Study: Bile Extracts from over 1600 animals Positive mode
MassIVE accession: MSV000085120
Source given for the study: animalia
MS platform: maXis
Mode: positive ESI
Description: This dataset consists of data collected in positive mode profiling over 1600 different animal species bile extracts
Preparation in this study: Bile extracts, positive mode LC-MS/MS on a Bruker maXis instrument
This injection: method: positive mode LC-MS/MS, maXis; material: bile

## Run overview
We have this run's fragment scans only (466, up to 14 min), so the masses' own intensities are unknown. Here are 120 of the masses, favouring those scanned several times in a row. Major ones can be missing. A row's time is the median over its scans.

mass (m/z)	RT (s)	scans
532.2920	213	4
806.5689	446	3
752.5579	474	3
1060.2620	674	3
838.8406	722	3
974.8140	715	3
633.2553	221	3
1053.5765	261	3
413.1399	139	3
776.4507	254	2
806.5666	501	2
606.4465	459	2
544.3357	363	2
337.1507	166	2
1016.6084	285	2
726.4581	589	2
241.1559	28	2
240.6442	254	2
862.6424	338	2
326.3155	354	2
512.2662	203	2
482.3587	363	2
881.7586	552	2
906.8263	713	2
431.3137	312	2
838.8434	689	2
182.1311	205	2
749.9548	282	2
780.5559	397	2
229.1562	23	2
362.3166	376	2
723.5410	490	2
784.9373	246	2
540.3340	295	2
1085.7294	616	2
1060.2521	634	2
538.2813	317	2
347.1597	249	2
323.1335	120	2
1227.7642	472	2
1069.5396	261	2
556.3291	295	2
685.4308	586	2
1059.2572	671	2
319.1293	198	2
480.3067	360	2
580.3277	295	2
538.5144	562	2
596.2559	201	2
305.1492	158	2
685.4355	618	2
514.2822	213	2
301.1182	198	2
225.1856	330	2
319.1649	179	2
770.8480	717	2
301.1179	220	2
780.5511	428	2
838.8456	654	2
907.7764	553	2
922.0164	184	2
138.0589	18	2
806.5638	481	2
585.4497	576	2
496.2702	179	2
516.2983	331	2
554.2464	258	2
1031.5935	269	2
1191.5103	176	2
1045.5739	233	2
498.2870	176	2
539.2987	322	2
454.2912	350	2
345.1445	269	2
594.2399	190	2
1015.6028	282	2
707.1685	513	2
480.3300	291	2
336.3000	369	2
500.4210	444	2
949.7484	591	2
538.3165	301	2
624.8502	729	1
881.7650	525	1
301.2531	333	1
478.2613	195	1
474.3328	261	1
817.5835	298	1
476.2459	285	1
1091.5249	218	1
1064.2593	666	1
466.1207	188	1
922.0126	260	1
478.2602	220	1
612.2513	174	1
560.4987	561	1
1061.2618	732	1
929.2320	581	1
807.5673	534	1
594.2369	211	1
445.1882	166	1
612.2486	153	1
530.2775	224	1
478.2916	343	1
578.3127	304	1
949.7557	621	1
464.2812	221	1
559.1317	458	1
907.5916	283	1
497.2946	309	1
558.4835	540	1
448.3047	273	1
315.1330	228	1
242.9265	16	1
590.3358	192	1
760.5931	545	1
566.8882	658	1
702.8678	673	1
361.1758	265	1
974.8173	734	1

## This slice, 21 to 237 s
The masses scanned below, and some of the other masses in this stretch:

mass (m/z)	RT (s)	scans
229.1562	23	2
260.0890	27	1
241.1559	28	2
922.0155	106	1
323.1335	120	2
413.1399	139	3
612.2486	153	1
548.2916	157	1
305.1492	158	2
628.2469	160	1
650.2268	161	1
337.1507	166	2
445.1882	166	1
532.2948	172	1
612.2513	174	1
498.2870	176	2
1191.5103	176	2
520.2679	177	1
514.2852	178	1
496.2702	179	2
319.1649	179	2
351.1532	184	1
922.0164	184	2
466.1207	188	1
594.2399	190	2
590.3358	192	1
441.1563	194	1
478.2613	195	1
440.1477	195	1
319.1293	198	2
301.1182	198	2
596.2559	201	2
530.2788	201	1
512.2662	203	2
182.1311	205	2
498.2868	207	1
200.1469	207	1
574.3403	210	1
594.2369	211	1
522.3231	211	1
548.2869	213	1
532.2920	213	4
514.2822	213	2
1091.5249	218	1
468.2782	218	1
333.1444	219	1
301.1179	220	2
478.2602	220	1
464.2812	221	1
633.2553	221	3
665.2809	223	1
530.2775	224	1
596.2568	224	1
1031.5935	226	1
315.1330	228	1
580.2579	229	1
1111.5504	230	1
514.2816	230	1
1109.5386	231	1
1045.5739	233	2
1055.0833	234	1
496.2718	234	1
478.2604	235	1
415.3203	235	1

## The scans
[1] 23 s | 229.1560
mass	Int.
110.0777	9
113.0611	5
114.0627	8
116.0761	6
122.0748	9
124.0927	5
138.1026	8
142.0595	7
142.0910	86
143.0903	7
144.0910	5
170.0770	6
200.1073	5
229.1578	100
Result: Small ions: 113.0611 C6H9O2+.

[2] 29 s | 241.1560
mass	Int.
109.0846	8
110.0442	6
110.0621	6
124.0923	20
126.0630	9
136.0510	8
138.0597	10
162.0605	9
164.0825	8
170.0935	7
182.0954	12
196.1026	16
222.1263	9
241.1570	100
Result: Ion formula probably C12H21N2O3+. This scan alone may not settle the call.

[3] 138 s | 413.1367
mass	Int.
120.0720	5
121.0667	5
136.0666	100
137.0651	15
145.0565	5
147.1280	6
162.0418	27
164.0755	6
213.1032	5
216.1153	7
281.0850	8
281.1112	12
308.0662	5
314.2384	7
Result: Ion formula probably C15H21N6O8+. This scan alone may not settle the call. Some main peaks are unassigned, so the spectrum may be mixed.

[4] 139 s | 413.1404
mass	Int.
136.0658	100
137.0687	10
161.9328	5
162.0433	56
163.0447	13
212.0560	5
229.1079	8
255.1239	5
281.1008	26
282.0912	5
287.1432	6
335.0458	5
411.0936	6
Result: Likely N6-Threonylcarbamoyladenosine, CC(O)C(NC(=O)Nc1ncnc2c1ncn2C1OC(CO)C(O)C1O)C(=O)O (C15H20N6O8, [M+H]+). Some main peaks are unassigned, so the spectrum may be mixed.

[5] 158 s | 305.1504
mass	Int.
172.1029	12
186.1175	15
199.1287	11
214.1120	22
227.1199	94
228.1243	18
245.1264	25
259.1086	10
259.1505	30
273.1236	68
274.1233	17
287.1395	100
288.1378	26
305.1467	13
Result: Ion formula probably C16H21N2O4+.
Fragment ions:
227.1199 C14H15N2O+ loss of C2H6O3
245.1264 C14H17N2O2+ loss of C2H4O2
259.1086 C14H15N2O3+ loss of C2H6O
273.1236 C15H17N2O3+ loss of CH4O
287.1395 C16H19N2O3+ loss of H2O
305.1467 precursor

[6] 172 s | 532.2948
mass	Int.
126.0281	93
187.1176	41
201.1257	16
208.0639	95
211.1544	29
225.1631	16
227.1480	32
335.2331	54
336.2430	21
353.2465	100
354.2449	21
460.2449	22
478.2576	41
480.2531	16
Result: C26H46NO8S+; most likely C26H45NO8S as [M+H]+. No structure assigned. Class: Steroids and steroid derivatives.
Fragment ions:
201.1257 C14H17O+
208.0639 C7H14NO4S+
225.1631 C17H21+
227.1480 C13H23OS+
335.2331 C24H31O+
Ranked candidates for C26H45NO8S [M+H]+:
CC(CCC(=O)NCCS(=O)(=O)O)C1CCC2C3C(O)CC4C(O)C(O)CCC4(C)C3CC(O)C12C (12%)
CC(CCC(=O)NCCS(=O)(=O)O)C1CCC2C3C(O)C(O)C4CC(O)CCC4(C)C3CC(O)C12C (in silico) (7%)
CC(CCC(=O)NCCS(=O)(=O)O)C1CCC2(O)C3C(O)CC4CC(O)CC(O)C4(C)C3CCC12C (4%)
not listed (77%)

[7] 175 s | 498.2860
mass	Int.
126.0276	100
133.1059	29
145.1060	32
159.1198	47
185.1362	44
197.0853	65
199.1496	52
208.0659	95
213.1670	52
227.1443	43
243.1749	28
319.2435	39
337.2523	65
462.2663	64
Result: The ion is C26H44NO6S+.
Fragment ions:
133.1059 C7H17S+
145.1060 C8H17S+
159.1198 C9H19S+
185.1362 C11H21S+
197.0853 C7H17O4S+
213.1670 C13H25S+
462.2663 C26H40NO4S+ loss of 2 H2O

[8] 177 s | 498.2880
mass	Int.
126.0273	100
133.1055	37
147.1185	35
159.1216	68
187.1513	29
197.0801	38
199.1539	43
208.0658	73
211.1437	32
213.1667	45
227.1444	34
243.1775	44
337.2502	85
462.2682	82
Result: The ion is C26H44NO6S+.
Fragment ions:
133.1055 C7H17S+
147.1185 C8H19S+
159.1216 C9H19S+
187.1513 C11H23S+
197.0801 C10H13O4+
213.1667 C13H25S+
243.1775 C14H27OS+
337.2502 C24H33O+
462.2682 C26H40NO4S+ loss of 2 H2O

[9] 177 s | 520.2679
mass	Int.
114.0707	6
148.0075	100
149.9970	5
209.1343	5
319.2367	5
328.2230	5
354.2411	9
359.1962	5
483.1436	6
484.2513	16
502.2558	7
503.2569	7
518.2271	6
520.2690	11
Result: Ion formula probably C26H43NNaO6S+. Class: Steroids and steroid derivatives.
Fragment ions:
148.0075 C4H6NO3S+
149.9970 C5H5NNaOS+
502.2558 C26H41NNaO5S+ loss of H2O
520.2690 precursor

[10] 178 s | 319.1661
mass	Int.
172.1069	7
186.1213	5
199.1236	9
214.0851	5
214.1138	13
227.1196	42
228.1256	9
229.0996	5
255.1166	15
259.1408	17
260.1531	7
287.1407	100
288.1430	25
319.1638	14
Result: C17H23N2O4+; most likely C17H22N2O4 as [M+H]+. No structure assigned. This scan alone may not settle the call.
Fragment ions:
199.1236 C13H15N2+ loss of C4H8O4
214.0851 C13H12NO2+ loss of C4H11NO2
227.1196 C14H15N2O+ loss of C3H8O3
287.1407 C16H19N2O3+ loss of CH4O
319.1638 precursor

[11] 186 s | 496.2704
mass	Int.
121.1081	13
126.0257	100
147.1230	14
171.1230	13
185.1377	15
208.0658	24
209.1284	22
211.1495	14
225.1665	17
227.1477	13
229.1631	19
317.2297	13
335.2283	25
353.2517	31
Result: C26H42NO6S+; most likely C26H41NO6S as [M+H]+. No structure assigned. Class: Steroids and steroid derivatives.
Fragment ions:
225.1665 C14H25S+
227.1477 C13H23OS+
229.1631 C13H25OS+
353.2517 C21H37O2S+ loss of C5H5NO4

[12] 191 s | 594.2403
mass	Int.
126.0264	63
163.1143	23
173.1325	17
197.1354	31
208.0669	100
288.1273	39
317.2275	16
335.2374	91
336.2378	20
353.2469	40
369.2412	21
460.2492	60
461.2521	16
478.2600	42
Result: C26H44NO10S2+; most likely C26H43NO10S2 as [M+H]+. No structure assigned. Class: Steroids and steroid derivatives.
Fragment ions:
163.1143 C8H19OS+
173.1325 C13H17+
197.1354 C12H21S+
Ranked candidates for C26H43NO10S2 [M+H]+:
CC(CCC(=O)NCCS(=O)(=O)O)C1CCC2C3C(=O)CC4CC(OS(=O)(=O)O)CCC4(C)C3CC(O)C12C (in silico) (6%)
CC(CCC(=O)NCCS(=O)(=O)O)C1CCC2C3C(OS(=O)(=O)O)CC4CC(=O)CCC4(C)C3CC(O)C12C (in silico) (4%)
not listed (90%)

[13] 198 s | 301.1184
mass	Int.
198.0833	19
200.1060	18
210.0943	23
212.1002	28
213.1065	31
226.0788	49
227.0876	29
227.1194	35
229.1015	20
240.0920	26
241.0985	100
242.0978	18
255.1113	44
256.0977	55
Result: Ion formula probably C16H17N2O4+. This scan alone may not settle the call. Some main peaks are unassigned, so the spectrum may be mixed.

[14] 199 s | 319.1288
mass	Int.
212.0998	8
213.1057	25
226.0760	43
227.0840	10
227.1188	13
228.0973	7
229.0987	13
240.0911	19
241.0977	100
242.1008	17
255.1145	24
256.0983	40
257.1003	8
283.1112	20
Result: C16H19N2O5+; most likely C16H18N2O5 as [M+H]+. No structure assigned.
Fragment ions:
227.1188 C14H15N2O+ loss of C2H4O4
229.0987 C13H13N2O2+ loss of C3H6O3
241.0977 C14H13N2O2+ loss of C2H6O3
255.1145 C15H15N2O2+ loss of CH2O2 + H2O
256.0983 C15H14NO3+ loss of CH5NO2
Ranked candidates for C16H18N2O5 [M+H]+:
C=CC1=C(C)C(O)(C=C2NC(=O)C(CCC(=O)O)=C2C)NC1=O (10%)
C=CC1=C(C)C(=O)NC1(O)C=C1NC(=O)C(CCC(=O)O)=C1C (8%)
C=CC1=C(C)C(=O)NC1=CC1(O)NC(=O)C(CCC(=O)O)=C1C (5%)
not listed (77%)

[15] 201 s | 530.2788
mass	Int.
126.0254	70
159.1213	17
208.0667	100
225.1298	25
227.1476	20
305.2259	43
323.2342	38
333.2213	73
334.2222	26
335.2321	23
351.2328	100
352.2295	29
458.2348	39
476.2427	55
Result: The ion is C26H44NO8S+. Class: Steroids and steroid derivatives.
Fragment ions:
159.1213 C9H19S+
225.1298 C13H21OS+
227.1476 C13H23OS+
323.2342 C23H31O+
458.2348 C26H36NO4S+
Ranked candidates for C26H43NO8S [M+H]+:
CC(C=CC(=O)NCCS(=O)(=O)O)C1CCC2C3C(O)C(O)C4CC(O)CCC4(C)C3CC(O)C12C (12%)
CC(CCC(=O)NCCS(=O)(=O)O)C1CCC2C3C(OO)C=C4CC(O)CCC4(C)C3CC(O)C12C (in silico) (3%)
not listed (85%)

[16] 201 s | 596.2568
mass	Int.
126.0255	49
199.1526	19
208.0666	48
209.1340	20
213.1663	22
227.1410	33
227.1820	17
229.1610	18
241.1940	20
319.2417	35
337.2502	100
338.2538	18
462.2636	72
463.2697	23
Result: Tentatively 3-Sulfocholyltaurine, CC(CCC(=O)NCCS(=O)(=O)O)C1CCC2C3C(O)CC4CC(OS(=O)(=O)O)CCC4(C)C3CC(O)C12C or a related isomer (C26H45NO10S2, [M+H]+).
Fragment ions:
199.1526 C12H23S+
213.1663 C13H25S+
227.1410 C16H19O+
227.1820 C14H27S+
229.1610 C13H25OS+
241.1940 C18H25+
337.2502 C24H33O+
Ranked candidates for C26H45NO10S2 [M+H]+:
3-Sulfocholyltaurine, CC(CCC(=O)NCCS(=O)(=O)O)C1CCC2C3C(O)CC4CC(OS(=O)(=O)O)CCC4(C)C3CC(O)C12C (40%)
CC(CCC(=O)NCCS(=O)(=O)O)C1CCC2C3C(OS(=O)(=O)O)CC4CC(O)CCC4(C)C3CC(O)C12C (13%)
CC(CCC(=O)NCCS(=O)(=O)O)C1CCC2C3C(OS(=O)(=O)O)C(O)C4CC(O)CCC4(C)C3CCC12C (6%)
not listed (41%)

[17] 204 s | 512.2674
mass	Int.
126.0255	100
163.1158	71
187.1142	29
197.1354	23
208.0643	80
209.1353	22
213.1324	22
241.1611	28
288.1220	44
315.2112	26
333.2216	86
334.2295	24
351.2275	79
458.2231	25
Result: The ion is C26H42NO7S+.
Fragment ions:
163.1158 C8H19OS+
187.1142 C10H19OS+
197.1354 C12H21S+
208.0643 C7H14NO4S+
209.1353 C13H21S+
213.1324 C12H21OS+
241.1611 C14H25OS+
288.1220 C16H18NO4+
351.2275 C24H31O2+
458.2231 C22H36NO7S+ loss of C4H6

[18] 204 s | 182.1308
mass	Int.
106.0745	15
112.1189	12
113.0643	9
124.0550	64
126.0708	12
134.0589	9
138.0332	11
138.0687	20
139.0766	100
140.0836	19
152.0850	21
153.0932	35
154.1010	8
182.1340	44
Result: The ion is C9H16N3O+. This scan alone may not settle the call. Some main peaks are unassigned, so the spectrum may be mixed.

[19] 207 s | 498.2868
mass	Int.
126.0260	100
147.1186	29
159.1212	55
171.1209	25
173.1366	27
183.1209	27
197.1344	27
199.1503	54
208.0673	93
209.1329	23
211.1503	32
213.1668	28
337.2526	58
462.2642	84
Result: The ion is C26H44NO6S+.
Fragment ions:
147.1186 C8H19S+
159.1212 C9H19S+
171.1209 C10H19S+
173.1366 C10H21S+
183.1209 C11H19S+
197.1344 C12H21S+
199.1503 C12H23S+
209.1329 C16H17+
211.1503 C13H23S+
213.1668 C13H25S+
462.2642 C26H40NO4S+ loss of 2 H2O

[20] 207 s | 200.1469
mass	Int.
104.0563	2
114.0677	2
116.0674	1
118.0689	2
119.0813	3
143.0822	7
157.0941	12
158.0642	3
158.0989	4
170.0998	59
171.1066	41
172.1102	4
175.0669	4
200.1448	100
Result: Candidate ion formulas, none certain: C11H22NS+ 0.54. Top candidate: [M+H]+ of C11H21NS.

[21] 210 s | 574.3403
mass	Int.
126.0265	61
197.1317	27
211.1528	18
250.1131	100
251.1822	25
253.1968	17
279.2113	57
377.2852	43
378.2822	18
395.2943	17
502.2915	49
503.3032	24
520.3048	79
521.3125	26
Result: C29H52NO8S+; most likely C29H51NO8S as [M+H]+. No structure assigned. Class: Steroids and steroid derivatives.
Fragment ions:
197.1317 C15H17+
211.1528 C13H23S+
503.3032 C26H47O7S+ loss of C3H5NO
520.3048 C29H46NO5S+ loss of 3 H2O
521.3125 C26H49O8S+ loss of C3H3N

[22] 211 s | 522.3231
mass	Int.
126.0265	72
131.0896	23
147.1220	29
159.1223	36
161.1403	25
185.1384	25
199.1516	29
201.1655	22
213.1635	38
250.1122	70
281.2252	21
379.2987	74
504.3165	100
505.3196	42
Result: Ion formula probably C29H48NO5S+. Class: Steroids and steroid derivatives.
Fragment ions:
131.0896 C7H15S+
199.1516 C12H23S+
213.1635 C16H21+
250.1122 C10H20NO4S+
281.2252 C21H29+
504.3165 C29H46NO4S+ loss of H2O

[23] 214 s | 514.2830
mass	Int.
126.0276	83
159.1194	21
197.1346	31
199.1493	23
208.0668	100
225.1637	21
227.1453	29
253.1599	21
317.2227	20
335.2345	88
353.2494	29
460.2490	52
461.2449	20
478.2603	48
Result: The ion is C26H44NO7S+. Class: Steroids and steroid derivatives. This scan alone may not settle the call.
Fragment ions:
159.1194 C9H19S+
197.1346 C12H21S+
225.1637 C17H21+
227.1453 C13H23OS+
317.2227 C24H29+
335.2345 C24H31O+
460.2490 C26H38NO4S+ loss of 3 H2O
478.2603 C26H40NO5S+ loss of 2 H2O
Ranked candidates for C26H43NO7S [M+H]+:
CC(CCC(=O)NCCS(=O)(=O)O)C1CCC2C3C(=CC(O)C12C)C1(C)CCC(O)CC1CC3O (24%)
CC(CCC(=O)NCCS(=O)(=O)O)C1CCC23C4C(CC(O)C12C)C1(C)CCC(O)CC1CC43O (5%)
not listed (71%)

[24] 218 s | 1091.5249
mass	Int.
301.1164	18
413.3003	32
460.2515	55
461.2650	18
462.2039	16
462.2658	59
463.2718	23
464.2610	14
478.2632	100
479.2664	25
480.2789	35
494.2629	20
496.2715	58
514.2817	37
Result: Ion formula probably C52H89KN2NaO14S2+. Another ion of the same compound would help confirm this.

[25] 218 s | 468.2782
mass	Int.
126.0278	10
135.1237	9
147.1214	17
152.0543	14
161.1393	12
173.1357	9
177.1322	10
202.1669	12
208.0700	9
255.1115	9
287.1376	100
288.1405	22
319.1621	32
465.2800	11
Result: Ion formula probably C25H42NO5S+. Another ion of the same compound would help confirm this. Some main peaks are unassigned, so the spectrum may be mixed.

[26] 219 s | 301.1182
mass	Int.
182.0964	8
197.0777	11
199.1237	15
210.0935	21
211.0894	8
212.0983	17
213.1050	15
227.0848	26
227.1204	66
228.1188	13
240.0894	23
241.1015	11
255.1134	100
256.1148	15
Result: Ion formula probably C16H17N2O4+. This scan alone may not settle the call. Some main peaks are unassigned, so the spectrum may be mixed.

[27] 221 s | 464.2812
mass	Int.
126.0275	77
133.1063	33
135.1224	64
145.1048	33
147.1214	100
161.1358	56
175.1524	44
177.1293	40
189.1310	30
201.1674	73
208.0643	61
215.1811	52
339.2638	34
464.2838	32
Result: Ion formula probably C26H42NO4S+.
Fragment ions:
145.1048 C8H17S+
147.1214 C8H19S+
161.1358 C9H21S+
175.1524 C10H23S+
177.1293 C9H21OS+
189.1310 C10H21OS+
201.1674 C12H25S+
208.0643 C7H14NO4S+
464.2838 precursor

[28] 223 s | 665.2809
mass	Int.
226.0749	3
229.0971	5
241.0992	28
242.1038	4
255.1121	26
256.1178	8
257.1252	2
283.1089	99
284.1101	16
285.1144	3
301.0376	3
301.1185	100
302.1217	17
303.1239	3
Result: The ion is C34H41N4O10+.
Fragment ions:
229.0971 C13H13N2O2+
255.1121 C15H15N2O2+
301.1185 C16H17N2O4+

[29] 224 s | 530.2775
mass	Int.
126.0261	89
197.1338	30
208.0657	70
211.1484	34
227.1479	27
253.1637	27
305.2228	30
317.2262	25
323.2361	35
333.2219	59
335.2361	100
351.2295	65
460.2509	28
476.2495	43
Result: The ion is C26H44NO8S+. Class: Steroids and steroid derivatives.
Fragment ions:
208.0657 C7H14NO4S+
211.1484 C16H19+
227.1479 C13H23OS+
305.2228 C23H29+
323.2361 C23H31O+
351.2295 C24H31O2+
476.2495 C26H38NO5S+ loss of 3 H2O
Ranked candidates for C26H43NO8S [M+H]+:
CC(C=CC(=O)NCCS(=O)(=O)O)C1CCC2C3C(O)C(O)C4CC(O)CCC4(C)C3CC(O)C12C (12%)
CC(CCC(=O)NCCS(=O)(=O)O)C1CCC2C3C(OO)C=C4CC(O)CCC4(C)C3CC(O)C12C (in silico) (3%)
not listed (85%)

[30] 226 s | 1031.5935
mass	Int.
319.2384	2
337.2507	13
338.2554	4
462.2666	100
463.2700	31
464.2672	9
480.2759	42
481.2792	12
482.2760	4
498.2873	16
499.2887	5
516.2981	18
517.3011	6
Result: The ion is C52H91N2O14S2+. Class: Steroids and steroid derivatives.

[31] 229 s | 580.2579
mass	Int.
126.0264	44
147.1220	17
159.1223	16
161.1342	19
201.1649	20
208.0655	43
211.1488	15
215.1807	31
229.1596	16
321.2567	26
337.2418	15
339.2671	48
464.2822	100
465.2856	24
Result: [M+H]+ of C26H45NO9S2: taurodeoxycholic acid 3-sulfate, CC(CCC(=O)NCCS(=O)(=O)O)C1CCC2C3CCC4CC(OS(=O)(=O)O)CCC4(C)C3CC(O)C12C, or an isomer much like it. Class: Steroids and steroid derivatives.
Fragment ions:
161.1342 C9H21S+
208.0655 C7H14NO4S+
211.1488 C16H19+
321.2567 C24H33+
337.2418 C17H37O4S+
339.2671 C24H35O+
Ranked candidates for C26H45NO9S2 [M+H]+:
taurodeoxycholic acid 3-sulfate, CC(CCC(=O)NCCS(=O)(=O)O)C1CCC2C3CCC4CC(OS(=O)(=O)O)CCC4(C)C3CC(O)C12C (35%)
Taurochenodeoxycholic acid 3-sulfate, CC(CCC(=O)NCCS(=O)(=O)O)C1CCC2C3C(O)CC4CC(OS(=O)(=O)O)CCC4(C)C3CCC12C (3%)
not listed (62%)

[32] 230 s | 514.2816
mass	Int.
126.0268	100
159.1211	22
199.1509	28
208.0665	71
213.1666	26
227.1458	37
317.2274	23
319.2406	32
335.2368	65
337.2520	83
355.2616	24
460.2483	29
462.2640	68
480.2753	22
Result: The ion is C26H44NO7S+. Class: Steroids and steroid derivatives.
Fragment ions:
159.1211 C9H19S+
199.1509 C12H23S+
213.1666 C13H25S+
227.1458 C13H23OS+
319.2406 C24H31+
355.2616 C24H35O2+
460.2483 C26H38NO4S+ loss of 3 H2O

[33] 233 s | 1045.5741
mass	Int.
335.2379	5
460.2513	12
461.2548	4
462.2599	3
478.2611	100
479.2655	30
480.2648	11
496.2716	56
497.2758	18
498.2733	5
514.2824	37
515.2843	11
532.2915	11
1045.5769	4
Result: Ion formula probably C52H89N2O15S2+. Another ion of the same compound would help confirm this.

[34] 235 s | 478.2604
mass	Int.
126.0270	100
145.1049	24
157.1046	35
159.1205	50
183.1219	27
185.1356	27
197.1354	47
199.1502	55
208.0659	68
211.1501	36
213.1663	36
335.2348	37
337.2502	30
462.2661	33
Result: Ion formula probably C26H40NO5S+.
Fragment ions:
145.1049 C8H17S+
157.1046 C9H17S+
159.1205 C9H19S+
185.1356 C11H21S+
197.1354 C12H21S+
199.1502 C12H23S+
211.1501 C13H23S+
213.1663 C13H25S+
335.2348 C24H31O+
337.2502 C24H33O+ loss of C2H7NO4S

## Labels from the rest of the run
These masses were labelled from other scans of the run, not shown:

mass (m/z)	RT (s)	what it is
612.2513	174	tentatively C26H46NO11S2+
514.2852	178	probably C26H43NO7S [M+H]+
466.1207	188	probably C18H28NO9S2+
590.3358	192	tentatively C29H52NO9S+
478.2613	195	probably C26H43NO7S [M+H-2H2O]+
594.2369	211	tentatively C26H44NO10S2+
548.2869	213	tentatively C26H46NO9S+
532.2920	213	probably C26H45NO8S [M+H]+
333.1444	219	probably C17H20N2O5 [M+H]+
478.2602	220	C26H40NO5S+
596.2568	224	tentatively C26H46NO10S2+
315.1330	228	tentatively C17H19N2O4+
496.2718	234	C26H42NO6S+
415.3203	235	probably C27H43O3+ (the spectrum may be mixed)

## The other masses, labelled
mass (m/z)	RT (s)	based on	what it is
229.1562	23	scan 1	unknown
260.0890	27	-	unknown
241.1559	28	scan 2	tentatively C12H21N2O3+
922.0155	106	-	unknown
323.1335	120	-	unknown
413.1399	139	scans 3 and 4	likely N6-Threonylcarbamoyladenosine, C15H20N6O8 [M+H]+ (the spectrum may be mixed)
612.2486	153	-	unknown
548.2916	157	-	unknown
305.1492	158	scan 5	tentatively C16H21N2O4+
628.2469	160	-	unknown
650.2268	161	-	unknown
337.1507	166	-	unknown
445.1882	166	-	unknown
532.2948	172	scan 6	probably C26H45NO8S [M+H]+
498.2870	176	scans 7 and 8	C26H44NO6S+
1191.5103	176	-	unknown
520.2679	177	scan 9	tentatively C26H43NNaO6S+
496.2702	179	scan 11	probably C26H41NO6S [M+H]+
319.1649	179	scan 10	probably C17H22N2O4 [M+H]+
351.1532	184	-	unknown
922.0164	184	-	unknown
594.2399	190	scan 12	probably C26H43NO10S2 [M+H]+
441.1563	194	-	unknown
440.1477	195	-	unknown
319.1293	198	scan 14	probably C16H18N2O5 [M+H]+
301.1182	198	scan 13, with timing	probably [M+H-H2O]+ of the molecule that gives 319.1293 (C16H18N2O5)
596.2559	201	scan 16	tentatively 3-Sulfocholyltaurine or an isomer, C26H45NO10S2 [M+H]+
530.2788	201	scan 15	C26H44NO8S+
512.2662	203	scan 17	C26H42NO7S+
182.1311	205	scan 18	probably C9H16N3O+ (the spectrum may be mixed)
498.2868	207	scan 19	C26H44NO6S+
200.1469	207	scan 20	unknown
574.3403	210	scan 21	probably C29H51NO8S [M+H]+
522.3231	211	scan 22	tentatively C29H48NO5S+
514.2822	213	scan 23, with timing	probably [M+H-H2O]+ of the molecule that gives 532.2920 (C26H45NO8S)
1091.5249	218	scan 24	tentatively C52H89KN2NaO14S2+
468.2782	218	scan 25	tentatively C25H42NO5S+ (the spectrum may be mixed)
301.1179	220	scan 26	tentatively C16H17N2O4+ (the spectrum may be mixed)
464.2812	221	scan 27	tentatively C26H42NO4S+
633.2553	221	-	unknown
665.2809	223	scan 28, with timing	probably [2M+H]+ of the molecule that gives 333.1444 (C17H20N2O5)
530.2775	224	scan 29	C26H44NO8S+
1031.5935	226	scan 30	C52H91N2O14S2+
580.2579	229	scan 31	taurodeoxycholic acid 3-sulfate or an isomer, C26H45NO9S2 [M+H]+
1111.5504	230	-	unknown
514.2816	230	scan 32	C26H44NO7S+
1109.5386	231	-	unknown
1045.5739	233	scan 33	tentatively C52H89N2O15S2+
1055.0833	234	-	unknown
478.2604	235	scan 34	tentatively C26H40NO5S+

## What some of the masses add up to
- At 198 s, 2 masses probably come from one molecule, C16H18N2O5: 319.1293 [M+H]+ and 301.1182 [M+H-H2O]+.
- At 213 s, 2 masses probably come from one molecule, C26H45NO8S: 532.2920 [M+H]+ and 514.2822 [M+H-H2O]+.
- At 219 s, 2 masses probably come from one molecule, C17H20N2O5: 333.1444 [M+H]+ and 665.2809 [2M+H]+.